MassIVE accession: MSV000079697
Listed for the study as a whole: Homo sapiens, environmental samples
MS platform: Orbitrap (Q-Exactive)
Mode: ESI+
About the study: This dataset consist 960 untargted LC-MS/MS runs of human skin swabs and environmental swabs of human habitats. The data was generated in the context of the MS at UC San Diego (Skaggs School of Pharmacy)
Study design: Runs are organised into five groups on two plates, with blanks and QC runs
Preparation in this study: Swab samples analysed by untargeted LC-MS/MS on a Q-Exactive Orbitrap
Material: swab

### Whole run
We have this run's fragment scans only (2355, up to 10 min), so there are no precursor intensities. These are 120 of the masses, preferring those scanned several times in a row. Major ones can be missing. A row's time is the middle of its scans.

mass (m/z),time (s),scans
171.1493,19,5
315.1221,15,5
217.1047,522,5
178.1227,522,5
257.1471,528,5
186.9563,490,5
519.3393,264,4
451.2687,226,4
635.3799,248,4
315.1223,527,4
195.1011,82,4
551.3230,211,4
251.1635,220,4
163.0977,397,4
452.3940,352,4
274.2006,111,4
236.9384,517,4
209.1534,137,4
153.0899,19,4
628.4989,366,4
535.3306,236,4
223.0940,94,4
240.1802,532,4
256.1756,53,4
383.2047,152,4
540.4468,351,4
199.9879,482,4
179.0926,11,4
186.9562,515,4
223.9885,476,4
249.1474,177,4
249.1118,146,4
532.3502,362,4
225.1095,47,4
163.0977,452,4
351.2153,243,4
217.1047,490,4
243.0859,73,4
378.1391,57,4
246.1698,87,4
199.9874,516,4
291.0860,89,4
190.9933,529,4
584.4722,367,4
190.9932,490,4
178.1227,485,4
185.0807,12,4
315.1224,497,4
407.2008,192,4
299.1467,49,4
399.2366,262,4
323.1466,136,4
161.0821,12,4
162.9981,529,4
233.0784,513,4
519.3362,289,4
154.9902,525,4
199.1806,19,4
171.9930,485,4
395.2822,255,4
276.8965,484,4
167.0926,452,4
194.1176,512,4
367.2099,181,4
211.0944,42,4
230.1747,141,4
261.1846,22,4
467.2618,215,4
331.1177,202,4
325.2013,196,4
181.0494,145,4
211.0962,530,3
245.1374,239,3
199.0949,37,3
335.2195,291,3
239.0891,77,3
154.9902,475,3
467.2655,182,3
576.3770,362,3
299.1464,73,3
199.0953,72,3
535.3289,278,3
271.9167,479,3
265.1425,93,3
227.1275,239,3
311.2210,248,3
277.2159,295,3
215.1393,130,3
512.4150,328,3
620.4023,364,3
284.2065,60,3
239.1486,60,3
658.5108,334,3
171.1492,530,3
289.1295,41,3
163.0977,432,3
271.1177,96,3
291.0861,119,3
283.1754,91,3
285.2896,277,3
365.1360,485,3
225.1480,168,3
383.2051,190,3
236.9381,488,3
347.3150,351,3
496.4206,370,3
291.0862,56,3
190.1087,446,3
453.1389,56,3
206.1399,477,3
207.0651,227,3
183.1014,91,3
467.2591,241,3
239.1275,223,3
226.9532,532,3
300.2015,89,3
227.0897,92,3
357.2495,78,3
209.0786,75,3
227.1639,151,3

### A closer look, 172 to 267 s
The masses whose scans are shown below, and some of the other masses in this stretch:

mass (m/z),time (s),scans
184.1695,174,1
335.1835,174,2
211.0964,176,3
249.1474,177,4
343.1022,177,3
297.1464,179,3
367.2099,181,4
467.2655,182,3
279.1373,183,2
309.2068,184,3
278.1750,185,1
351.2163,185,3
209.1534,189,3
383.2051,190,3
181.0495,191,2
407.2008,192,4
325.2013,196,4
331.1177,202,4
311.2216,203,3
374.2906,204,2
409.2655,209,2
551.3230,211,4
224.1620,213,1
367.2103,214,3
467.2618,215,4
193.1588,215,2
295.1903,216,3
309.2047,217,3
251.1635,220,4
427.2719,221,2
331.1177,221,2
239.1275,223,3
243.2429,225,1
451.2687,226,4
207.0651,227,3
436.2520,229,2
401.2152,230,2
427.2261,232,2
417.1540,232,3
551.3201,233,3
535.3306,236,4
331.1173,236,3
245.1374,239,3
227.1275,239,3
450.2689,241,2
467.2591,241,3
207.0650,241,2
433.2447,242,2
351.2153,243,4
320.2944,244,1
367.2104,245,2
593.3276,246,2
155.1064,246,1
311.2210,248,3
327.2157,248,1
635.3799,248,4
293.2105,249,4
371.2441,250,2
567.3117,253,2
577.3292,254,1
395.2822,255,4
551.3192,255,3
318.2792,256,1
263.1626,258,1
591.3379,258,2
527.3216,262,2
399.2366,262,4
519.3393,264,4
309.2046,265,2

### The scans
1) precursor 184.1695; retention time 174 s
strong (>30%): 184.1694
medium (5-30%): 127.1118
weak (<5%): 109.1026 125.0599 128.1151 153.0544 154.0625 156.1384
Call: Ion formula C11H22NO+; adduct and structure open. Possibly formed in the source.
Peak assignments: 127.1118: C8H15O+ loss of C3H7N; 156.1384: C9H18NO+ loss of C2H4; 184.1694: C11H22NO+ (precursor)

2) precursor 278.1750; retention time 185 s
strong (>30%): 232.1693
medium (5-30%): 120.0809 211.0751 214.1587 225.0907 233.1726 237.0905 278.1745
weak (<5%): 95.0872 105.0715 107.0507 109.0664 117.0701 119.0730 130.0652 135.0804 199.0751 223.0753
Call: Likely formula C16H23NO3 ([M+H]+, ion C16H24NO3+).
Peak assignments: 120.0809: C8H10N+; 214.1587: C15H20N+ loss of CH2O2 + H2O; 232.1693: C15H22NO+ loss of CH2O2; 278.1745: C16H24NO3+ (precursor)

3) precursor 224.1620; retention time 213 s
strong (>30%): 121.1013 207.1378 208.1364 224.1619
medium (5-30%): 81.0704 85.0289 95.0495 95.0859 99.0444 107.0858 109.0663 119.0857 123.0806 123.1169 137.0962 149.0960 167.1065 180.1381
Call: Ion formula C11H23NNaO2+; adduct and structure open. Likely class: Fatty Acyls. Another ion of the same compound would help confirm this.
Peak assignments: 81.0704: C6H9+; 85.0289: C4H5O2+; 95.0495: C6H7O+; 95.0859: C7H11+; 99.0444: C5H7O2+; 107.0858: C8H11+; 119.0857: C9H11+; 121.1013: C9H13+; 123.1169: C9H15+; 137.0962: C9H13O+; 224.1619: C11H23NNaO2+ (precursor)

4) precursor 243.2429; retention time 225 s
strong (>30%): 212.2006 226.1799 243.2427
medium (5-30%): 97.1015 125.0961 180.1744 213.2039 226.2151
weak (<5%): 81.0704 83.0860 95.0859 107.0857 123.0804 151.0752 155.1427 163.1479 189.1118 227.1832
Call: Likely formula C14H30N2O ([M+H]+, ion C14H31N2O+).
Peak assignments: 81.0704: C6H9+; 95.0859: C7H11+; 97.1015: C7H13+; 155.1427: C10H19O+ loss of C4H12N2; 180.1744: C12H22N+; 212.2006: C13H26NO+ loss of CH5N; 243.2427: C14H31N2O+ (precursor)

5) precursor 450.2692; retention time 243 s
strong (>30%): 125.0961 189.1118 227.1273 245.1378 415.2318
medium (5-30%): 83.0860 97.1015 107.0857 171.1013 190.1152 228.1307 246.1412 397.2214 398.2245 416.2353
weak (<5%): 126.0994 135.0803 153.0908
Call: Tentative composition C21H40NO9+.
Peak assignments: 83.0860: C6H11+; 97.1015: C7H13+; 107.0857: C8H11+; 135.0803: C9H11O+; 153.0908: C9H13O2+; 171.1013: C9H15O3+; 189.1118: C9H17O4+; 227.1273: C12H19O4+; 245.1378: C12H21O5+; 397.2214: C21H33O7+ loss of 2 H2O + NH3; 415.2318: C21H35O8+ loss of H2O + NH3

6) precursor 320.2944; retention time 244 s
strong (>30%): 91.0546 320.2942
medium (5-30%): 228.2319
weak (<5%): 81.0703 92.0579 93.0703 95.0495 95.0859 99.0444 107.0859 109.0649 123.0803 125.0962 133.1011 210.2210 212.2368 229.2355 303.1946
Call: Ion formula C21H38NO+; adduct and structure open.
Structure candidates for C21H38NO [M]+, most likely first: benzyl-(2-hydroxydodecyl)-dimethylazanium, CCCCCCCCCCC(O)C[N+](C)(C)Cc1ccccc1: 18%; benzyl-(12-hydroxydodecyl)-dimethylazanium, C[N+](C)(CCCCCCCCCCCCO)Cc1ccccc1: 12%; benzyl-(11-hydroxydodecyl)-dimethylazanium, CC(O)CCCCCCCCCC[N+](C)(C)Cc1ccccc1: 5%; not listed: 65%
Peak assignments: 81.0703: C6H9+; 91.0546: C7H7+; 95.0859: C7H11+; 109.0649: C7H9O+; 212.2368: C14H30N+; 228.2319: C14H30NO+ loss of C7H8; 320.2942: C21H38NO+ (precursor)

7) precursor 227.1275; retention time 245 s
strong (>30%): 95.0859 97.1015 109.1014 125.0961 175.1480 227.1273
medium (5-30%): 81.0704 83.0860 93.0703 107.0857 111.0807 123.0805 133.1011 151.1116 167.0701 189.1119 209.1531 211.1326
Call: Ion formula C12H19O4+; adduct and structure open. Possibly formed in the source.
Peak assignments: 81.0704: C6H9+; 83.0860: C6H11+; 93.0703: C7H9+; 95.0859: C7H11+; 97.1015: C7H13+; 107.0857: C8H11+; 109.1014: C8H13+; 111.0807: C7H11O+; 133.1011: C10H13+ loss of C2H6O4; 151.1116: C10H15O+ loss of C2H4O3; 167.0701: C9H11O3+ loss of C3H8O; 189.1119: C9H17O4+ loss of C3H2; 227.1273: C12H19O4+ (precursor)

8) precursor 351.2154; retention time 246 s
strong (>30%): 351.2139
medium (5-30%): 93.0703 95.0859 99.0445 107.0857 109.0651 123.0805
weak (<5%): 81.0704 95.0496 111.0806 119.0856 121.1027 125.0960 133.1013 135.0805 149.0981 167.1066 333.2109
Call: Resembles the [M+H-H2O]+ spectrum of FA 18:3;O2 (m/z 293.2111); the precursor differs by +C2H2O2. (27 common, 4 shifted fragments) That gives C20H31O5+. The formula is firmer than the structure.
Peak assignments: 81.0704: C6H9+; 93.0703: C7H9+; 95.0496: C6H7O+; 95.0859: C7H11+; 107.0857: C8H11+; 109.0651: C7H9O+; 111.0806: C7H11O+; 119.0856: C9H11+; 133.1013: C10H13+; 135.0805: C9H11O+; 167.1066: C10H15O2+; 351.2139: C20H31O5+ (precursor)

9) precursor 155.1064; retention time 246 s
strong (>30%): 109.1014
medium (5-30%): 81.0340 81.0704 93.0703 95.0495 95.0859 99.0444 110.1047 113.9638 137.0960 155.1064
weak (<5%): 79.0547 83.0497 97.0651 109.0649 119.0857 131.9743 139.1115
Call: Ion formula C9H15O2+; adduct and structure open.
Peak assignments: 81.0340: C5H5O+ loss of C4H10O; 81.0704: C6H9+ loss of C3H6O2; 93.0703: C7H9+ loss of C2H6O2; 95.0495: C6H7O+ loss of C3H8O; 95.0859: C7H11+ loss of C2H4O2; 97.0651: C6H9O+ loss of C3H6O; 99.0444: C5H7O2+ loss of C4H8; 109.1014: C8H13+ loss of CH2O2; 137.0960: C9H13O+ loss of H2O; 155.1064: C9H15O2+ (precursor)

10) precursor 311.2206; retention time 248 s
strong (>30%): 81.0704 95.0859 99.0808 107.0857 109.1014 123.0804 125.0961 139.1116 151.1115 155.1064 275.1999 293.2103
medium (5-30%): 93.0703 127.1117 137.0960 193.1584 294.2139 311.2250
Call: Ion formula C18H31O4+; adduct and structure open.
Peak assignments: 81.0704: C6H9+; 93.0703: C7H9+; 95.0859: C7H11+; 99.0808: C6H11O+; 107.0857: C8H11+; 109.1014: C8H13+; 127.1117: C8H15O+; 137.0960: C9H13O+; 139.1116: C9H15O+; 151.1115: C10H15O+; 155.1064: C9H15O2+; 193.1584: C13H21O+; 275.1999: C18H27O2+ loss of 2 H2O; 293.2103: C18H29O3+ loss of H2O; 311.2250: C18H31O4+ (precursor)

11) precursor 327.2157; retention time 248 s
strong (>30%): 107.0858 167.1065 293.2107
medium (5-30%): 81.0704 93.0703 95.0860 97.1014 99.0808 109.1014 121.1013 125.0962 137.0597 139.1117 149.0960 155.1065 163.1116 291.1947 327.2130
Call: Ion formula C18H31O5+; adduct and structure open.
Peak assignments: 81.0704: C6H9+; 93.0703: C7H9+; 95.0860: C7H11+; 97.1014: C7H13+; 99.0808: C6H11O+; 107.0858: C8H11+; 109.1014: C8H13+; 121.1013: C9H13+; 137.0597: C8H9O2+; 139.1117: C9H15O+; 149.0960: C10H13O+; 155.1065: C9H15O2+; 163.1116: C11H15O+; 167.1065: C10H15O2+; 291.1947: C18H27O3+ loss of 2 H2O; 327.2130: C18H31O5+ (precursor)

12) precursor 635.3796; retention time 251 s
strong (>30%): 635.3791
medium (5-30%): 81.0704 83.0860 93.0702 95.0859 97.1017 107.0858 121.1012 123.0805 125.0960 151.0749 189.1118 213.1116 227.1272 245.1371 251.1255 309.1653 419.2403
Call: Tentative composition C35H55O10+. This scan alone may not settle the call.
Peak assignments: 81.0704: C6H9+; 83.0860: C6H11+; 93.0702: C7H9+; 95.0859: C7H11+; 97.1017: C7H13+; 107.0858: C8H11+; 121.1012: C9H13+; 151.0749: C9H11O2+; 189.1118: C9H17O4+; 213.1116: C11H17O4+; 227.1272: C12H19O4+; 635.3791: C35H55O10+ (precursor)

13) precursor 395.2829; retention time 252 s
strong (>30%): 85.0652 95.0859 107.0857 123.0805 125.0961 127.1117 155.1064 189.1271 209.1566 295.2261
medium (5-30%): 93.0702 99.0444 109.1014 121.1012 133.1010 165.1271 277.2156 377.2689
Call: By mass alone: 165.1271 C11H17O+, 155.1064 C9H15O2+, 133.1010 C10H13+, 127.1117 C8H15O+, 121.1012 C9H13+, 109.1014 C8H13+, 107.0857 C8H11+, 99.0444 C5H7O2+, 95.0859 C7H11+, 93.0702 C7H9+, 85.0652 C5H9O+.

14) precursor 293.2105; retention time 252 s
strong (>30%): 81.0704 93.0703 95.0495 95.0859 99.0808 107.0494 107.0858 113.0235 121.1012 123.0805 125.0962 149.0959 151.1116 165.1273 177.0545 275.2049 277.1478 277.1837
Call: By mass alone: 165.1273 C11H17O+, 151.1116 C10H15O+, 149.0959 C10H13O+, 121.1012 C9H13+, 113.0235 C5H5O3+, 107.0858 C8H11+, 107.0494 C7H7O+, 99.0808 C6H11O+, 95.0859 C7H11+, 95.0495 C6H7O+, 93.0703 C7H9+, 81.0704 C6H9+.

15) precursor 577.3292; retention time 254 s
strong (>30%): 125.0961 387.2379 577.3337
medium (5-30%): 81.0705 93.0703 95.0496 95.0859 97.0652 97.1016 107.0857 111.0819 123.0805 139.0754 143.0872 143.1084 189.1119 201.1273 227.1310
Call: By mass alone: 107.0857 C8H11+, 97.1016 C7H13+, 97.0652 C6H9O+, 95.0859 C7H11+, 95.0496 C6H7O+, 93.0703 C7H9+, 81.0705 C6H9+.

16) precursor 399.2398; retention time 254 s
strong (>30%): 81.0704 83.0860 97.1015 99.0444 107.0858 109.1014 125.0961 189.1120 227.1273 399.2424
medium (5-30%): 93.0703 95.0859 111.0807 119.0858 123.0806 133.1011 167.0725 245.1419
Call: By mass alone: 133.1011 C10H13+, 119.0858 C9H11+, 111.0807 C7H11O+, 109.1014 C8H13+, 107.0858 C8H11+, 99.0444 C5H7O2+, 97.1015 C7H13+, 95.0859 C7H11+, 93.0703 C7H9+, 83.0860 C6H11+, 81.0704 C6H9+.

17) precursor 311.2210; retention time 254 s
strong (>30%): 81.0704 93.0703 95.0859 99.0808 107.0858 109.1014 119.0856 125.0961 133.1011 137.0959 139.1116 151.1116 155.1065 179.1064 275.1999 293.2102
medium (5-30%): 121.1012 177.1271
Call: Ion formula C18H31O4+; adduct and structure open.
Peak assignments: 81.0704: C6H9+; 93.0703: C7H9+; 95.0859: C7H11+; 99.0808: C6H11O+; 107.0858: C8H11+; 109.1014: C8H13+; 119.0856: C9H11+; 121.1012: C9H13+; 133.1011: C10H13+; 137.0959: C9H13O+; 139.1116: C9H15O+; 151.1116: C10H15O+; 155.1065: C9H15O2+; 177.1271: C12H17O+; 179.1064: C11H15O2+; 275.1999: C18H27O2+ loss of 2 H2O; 293.2102: C18H29O3+ loss of H2O

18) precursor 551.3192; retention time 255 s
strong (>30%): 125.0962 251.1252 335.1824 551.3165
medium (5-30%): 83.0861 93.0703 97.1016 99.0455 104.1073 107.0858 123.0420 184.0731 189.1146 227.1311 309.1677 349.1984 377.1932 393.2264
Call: By mass alone: 107.0858 C8H11+, 104.1073 C5H14NO+, 97.1016 C7H13+, 93.0703 C7H9+, 83.0861 C6H11+. Often a marker: 104.1073 (choline); isomers are possible.

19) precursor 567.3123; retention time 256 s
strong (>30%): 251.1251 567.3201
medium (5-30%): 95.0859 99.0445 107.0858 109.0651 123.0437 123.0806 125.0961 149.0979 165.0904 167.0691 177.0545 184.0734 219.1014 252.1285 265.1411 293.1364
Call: Tentative composition C28H48NaO10+. This spectrum alone may not be enough to confirm it.
Peak assignments: 95.0859: C7H11+; 99.0445: C5H7O2+; 107.0858: C8H11+; 109.0651: C7H9O+; 123.0437: C7H7O2+; 165.0904: C10H13O2+; 177.0545: C10H9O3+; 219.1014: C13H15O3+; 251.1251: C12H20NaO4+; 265.1411: C13H22NaO4+; 293.1364: C14H22NaO5+; 567.3201: C28H48NaO10+ (precursor)

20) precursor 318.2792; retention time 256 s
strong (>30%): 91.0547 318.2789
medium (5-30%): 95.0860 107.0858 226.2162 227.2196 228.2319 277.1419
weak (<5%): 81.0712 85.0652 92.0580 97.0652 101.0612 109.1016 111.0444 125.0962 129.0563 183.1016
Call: Likely formula C21H36NO ([M]+, ion C21H36NO+). Likely class: Benzene and substituted derivatives.
Structure candidates for C21H36NO [M]+, most likely first: CC(=O)CCCCCCCCCC[N+](C)(C)Cc1ccccc1 (in silico): 20%; benzyl-dodecanoyl-dimethylazanium, CCCCCCCCCCCC(=O)[N+](C)(C)Cc1ccccc1: 3%; not listed: 77%
Peak assignments: 85.0652: C5H9O+; 91.0547: C7H7+; 95.0860: C7H11+; 97.0652: C6H9O+; 107.0858: C8H11+; 109.1016: C8H13+; 226.2162: C14H28NO+ loss of C7H8; 228.2319: C14H30NO+ loss of C7H6; 318.2789: C21H36NO+ (precursor)

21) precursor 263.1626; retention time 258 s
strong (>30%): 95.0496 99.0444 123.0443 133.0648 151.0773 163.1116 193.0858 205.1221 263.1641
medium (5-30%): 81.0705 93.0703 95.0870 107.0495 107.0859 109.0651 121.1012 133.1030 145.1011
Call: Likely formula C16H22O3 ([M+H]+, ion C16H23O3+).
Peak assignments: 81.0705: C6H9+; 93.0703: C7H9+; 95.0496: C6H7O+; 99.0444: C5H7O2+; 107.0495: C7H7O+; 107.0859: C8H11+; 109.0651: C7H9O+; 121.1012: C9H13+; 123.0443: C7H7O2+; 133.0648: C9H9O+; 145.1011: C11H13+; 163.1116: C11H15O+; 193.0858: C11H13O3+ loss of C5H10; 205.1221: C13H17O2+ loss of C3H6O; 263.1641: C16H23O3+ (precursor)

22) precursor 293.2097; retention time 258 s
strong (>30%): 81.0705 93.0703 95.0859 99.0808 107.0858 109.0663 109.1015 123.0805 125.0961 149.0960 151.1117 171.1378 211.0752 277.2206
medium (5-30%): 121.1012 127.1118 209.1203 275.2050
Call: Ion formula C18H29O3+; adduct and structure open.
Peak assignments: 81.0705: C6H9+; 93.0703: C7H9+; 95.0859: C7H11+; 99.0808: C6H11O+; 107.0858: C8H11+; 109.1015: C8H13+; 121.1012: C9H13+; 127.1118: C8H15O+; 149.0960: C10H13O+; 151.1117: C10H15O+; 171.1378: C10H19O2+

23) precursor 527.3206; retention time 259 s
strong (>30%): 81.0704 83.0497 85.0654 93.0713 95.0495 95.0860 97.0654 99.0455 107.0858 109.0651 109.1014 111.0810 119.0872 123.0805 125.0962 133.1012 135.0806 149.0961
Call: Tentative composition C28H47O9+. Another ion of the same compound would help confirm this.
Peak assignments: 81.0704: C6H9+; 83.0497: C5H7O+; 85.0654: C5H9O+; 95.0495: C6H7O+; 95.0860: C7H11+; 97.0654: C6H9O+; 107.0858: C8H11+; 109.0651: C7H9O+; 109.1014: C8H13+; 111.0810: C7H11O+; 133.1012: C10H13+; 135.0806: C9H11O+; 149.0961: C10H13O+

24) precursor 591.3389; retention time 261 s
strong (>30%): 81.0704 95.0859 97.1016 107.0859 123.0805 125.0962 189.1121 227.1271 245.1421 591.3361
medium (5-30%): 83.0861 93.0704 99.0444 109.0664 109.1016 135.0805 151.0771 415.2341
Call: By mass alone: 135.0805 C9H11O+, 109.1016 C8H13+, 107.0859 C8H11+, 99.0444 C5H7O2+, 97.1016 C7H13+, 95.0859 C7H11+, 93.0704 C7H9+, 83.0861 C6H11+, 81.0704 C6H9+.

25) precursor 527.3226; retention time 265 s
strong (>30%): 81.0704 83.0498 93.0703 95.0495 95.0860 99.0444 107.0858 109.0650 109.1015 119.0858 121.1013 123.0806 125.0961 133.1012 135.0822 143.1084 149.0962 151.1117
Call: By mass alone: 151.1117 C10H15O+, 149.0962 C10H13O+, 133.1012 C10H13+, 121.1013 C9H13+, 119.0858 C9H11+, 109.1015 C8H13+, 109.0650 C7H9O+, 107.0858 C8H11+, 99.0444 C5H7O2+, 95.0860 C7H11+, 95.0495 C6H7O+, 93.0703 C7H9+, 83.0498 C5H7O+, 81.0704 C6H9+. Formula candidates: C28H47O9+ 0.25. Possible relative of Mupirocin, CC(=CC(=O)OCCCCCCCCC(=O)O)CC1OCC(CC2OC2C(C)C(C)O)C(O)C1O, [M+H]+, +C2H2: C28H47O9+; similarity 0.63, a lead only.

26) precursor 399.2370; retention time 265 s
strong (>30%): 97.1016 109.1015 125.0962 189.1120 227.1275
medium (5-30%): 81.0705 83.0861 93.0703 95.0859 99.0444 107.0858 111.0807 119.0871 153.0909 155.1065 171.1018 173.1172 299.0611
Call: Formula candidates: C21H35O7+ 0.87. If right, neutral C21H34O7, [M+H]+. If C21H35O7+: assigned ions: 227.1275 C12H19O4+, 189.1120 C9H17O4+, 173.1172 C9H17O3+, 171.1018 C9H15O3+, 155.1065 C9H15O2+, 153.0909 C9H13O2+, 111.0807 C7H11O+, 109.1015 C8H13+, 107.0858 C8H11+, 99.0444 C5H7O2+, 97.1016 C7H13+, 95.0859 C7H11+, 93.0703 C7H9+, 83.0861 C6H11+, 81.0705 C6H9+.

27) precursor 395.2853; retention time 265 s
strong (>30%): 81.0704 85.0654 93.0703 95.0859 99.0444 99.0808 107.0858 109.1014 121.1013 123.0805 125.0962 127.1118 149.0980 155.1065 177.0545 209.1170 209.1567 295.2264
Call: By mass alone: 155.1065 C9H15O2+, 127.1118 C8H15O+, 121.1013 C9H13+, 109.1014 C8H13+, 107.0858 C8H11+, 99.0808 C6H11O+, 99.0444 C5H7O2+, 95.0859 C7H11+, 93.0703 C7H9+, 85.0654 C5H9O+, 81.0704 C6H9+.

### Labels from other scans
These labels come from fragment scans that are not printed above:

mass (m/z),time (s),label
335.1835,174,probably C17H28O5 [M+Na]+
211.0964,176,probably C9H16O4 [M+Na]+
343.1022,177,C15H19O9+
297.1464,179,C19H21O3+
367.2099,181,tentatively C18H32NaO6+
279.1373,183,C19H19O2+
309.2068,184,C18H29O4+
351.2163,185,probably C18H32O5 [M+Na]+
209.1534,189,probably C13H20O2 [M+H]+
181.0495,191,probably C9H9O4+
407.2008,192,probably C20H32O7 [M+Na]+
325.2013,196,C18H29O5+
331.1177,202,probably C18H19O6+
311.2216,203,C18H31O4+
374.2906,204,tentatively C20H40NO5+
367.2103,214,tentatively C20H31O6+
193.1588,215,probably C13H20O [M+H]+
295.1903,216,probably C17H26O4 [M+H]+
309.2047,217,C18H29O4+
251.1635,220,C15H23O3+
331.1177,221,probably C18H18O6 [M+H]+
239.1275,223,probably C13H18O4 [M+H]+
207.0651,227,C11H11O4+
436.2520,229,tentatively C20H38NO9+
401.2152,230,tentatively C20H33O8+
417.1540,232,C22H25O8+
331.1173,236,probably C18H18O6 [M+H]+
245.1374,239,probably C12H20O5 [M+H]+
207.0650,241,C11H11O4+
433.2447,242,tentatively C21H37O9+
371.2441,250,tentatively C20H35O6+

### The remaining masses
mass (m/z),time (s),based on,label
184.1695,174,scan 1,C11H22NO+
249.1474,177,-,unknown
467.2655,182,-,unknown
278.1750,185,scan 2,probably C16H23NO3 [M+H]+
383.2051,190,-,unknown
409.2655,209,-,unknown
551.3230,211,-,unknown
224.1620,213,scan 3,probably C11H23NNaO2+
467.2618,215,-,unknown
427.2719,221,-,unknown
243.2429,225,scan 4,probably C14H30N2O [M+H]+
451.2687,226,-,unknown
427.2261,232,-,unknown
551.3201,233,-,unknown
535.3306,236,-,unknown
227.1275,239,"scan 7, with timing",probably [M+H-H2O]+ of the molecule that gives 245.1374 (C12H20O5)
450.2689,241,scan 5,tentatively C21H40NO9+
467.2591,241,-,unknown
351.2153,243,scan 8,C20H31O5+
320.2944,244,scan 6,C21H38NO+
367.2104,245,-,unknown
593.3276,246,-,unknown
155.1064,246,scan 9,C9H15O2+
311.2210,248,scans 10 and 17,C18H31O4+
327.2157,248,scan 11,C18H31O5+
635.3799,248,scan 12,tentatively C35H55O10+
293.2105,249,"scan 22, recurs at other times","C18H29O3+ (perhaps background, or a peak's tail)"
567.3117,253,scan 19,tentatively C28H48NaO10+
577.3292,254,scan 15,unknown
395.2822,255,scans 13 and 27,unknown
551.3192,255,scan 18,unknown
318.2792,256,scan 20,probably C21H36NO [M]+
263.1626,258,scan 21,probably C16H22O3 [M+H]+
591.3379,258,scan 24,unknown
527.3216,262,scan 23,tentatively C28H47O9+
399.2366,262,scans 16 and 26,unknown
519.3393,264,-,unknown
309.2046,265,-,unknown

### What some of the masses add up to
- At 239 s, 2 masses probably come from one molecule, C12H20O5: 245.1374 [M+H]+ and 227.1275 [M+H-H2O]+.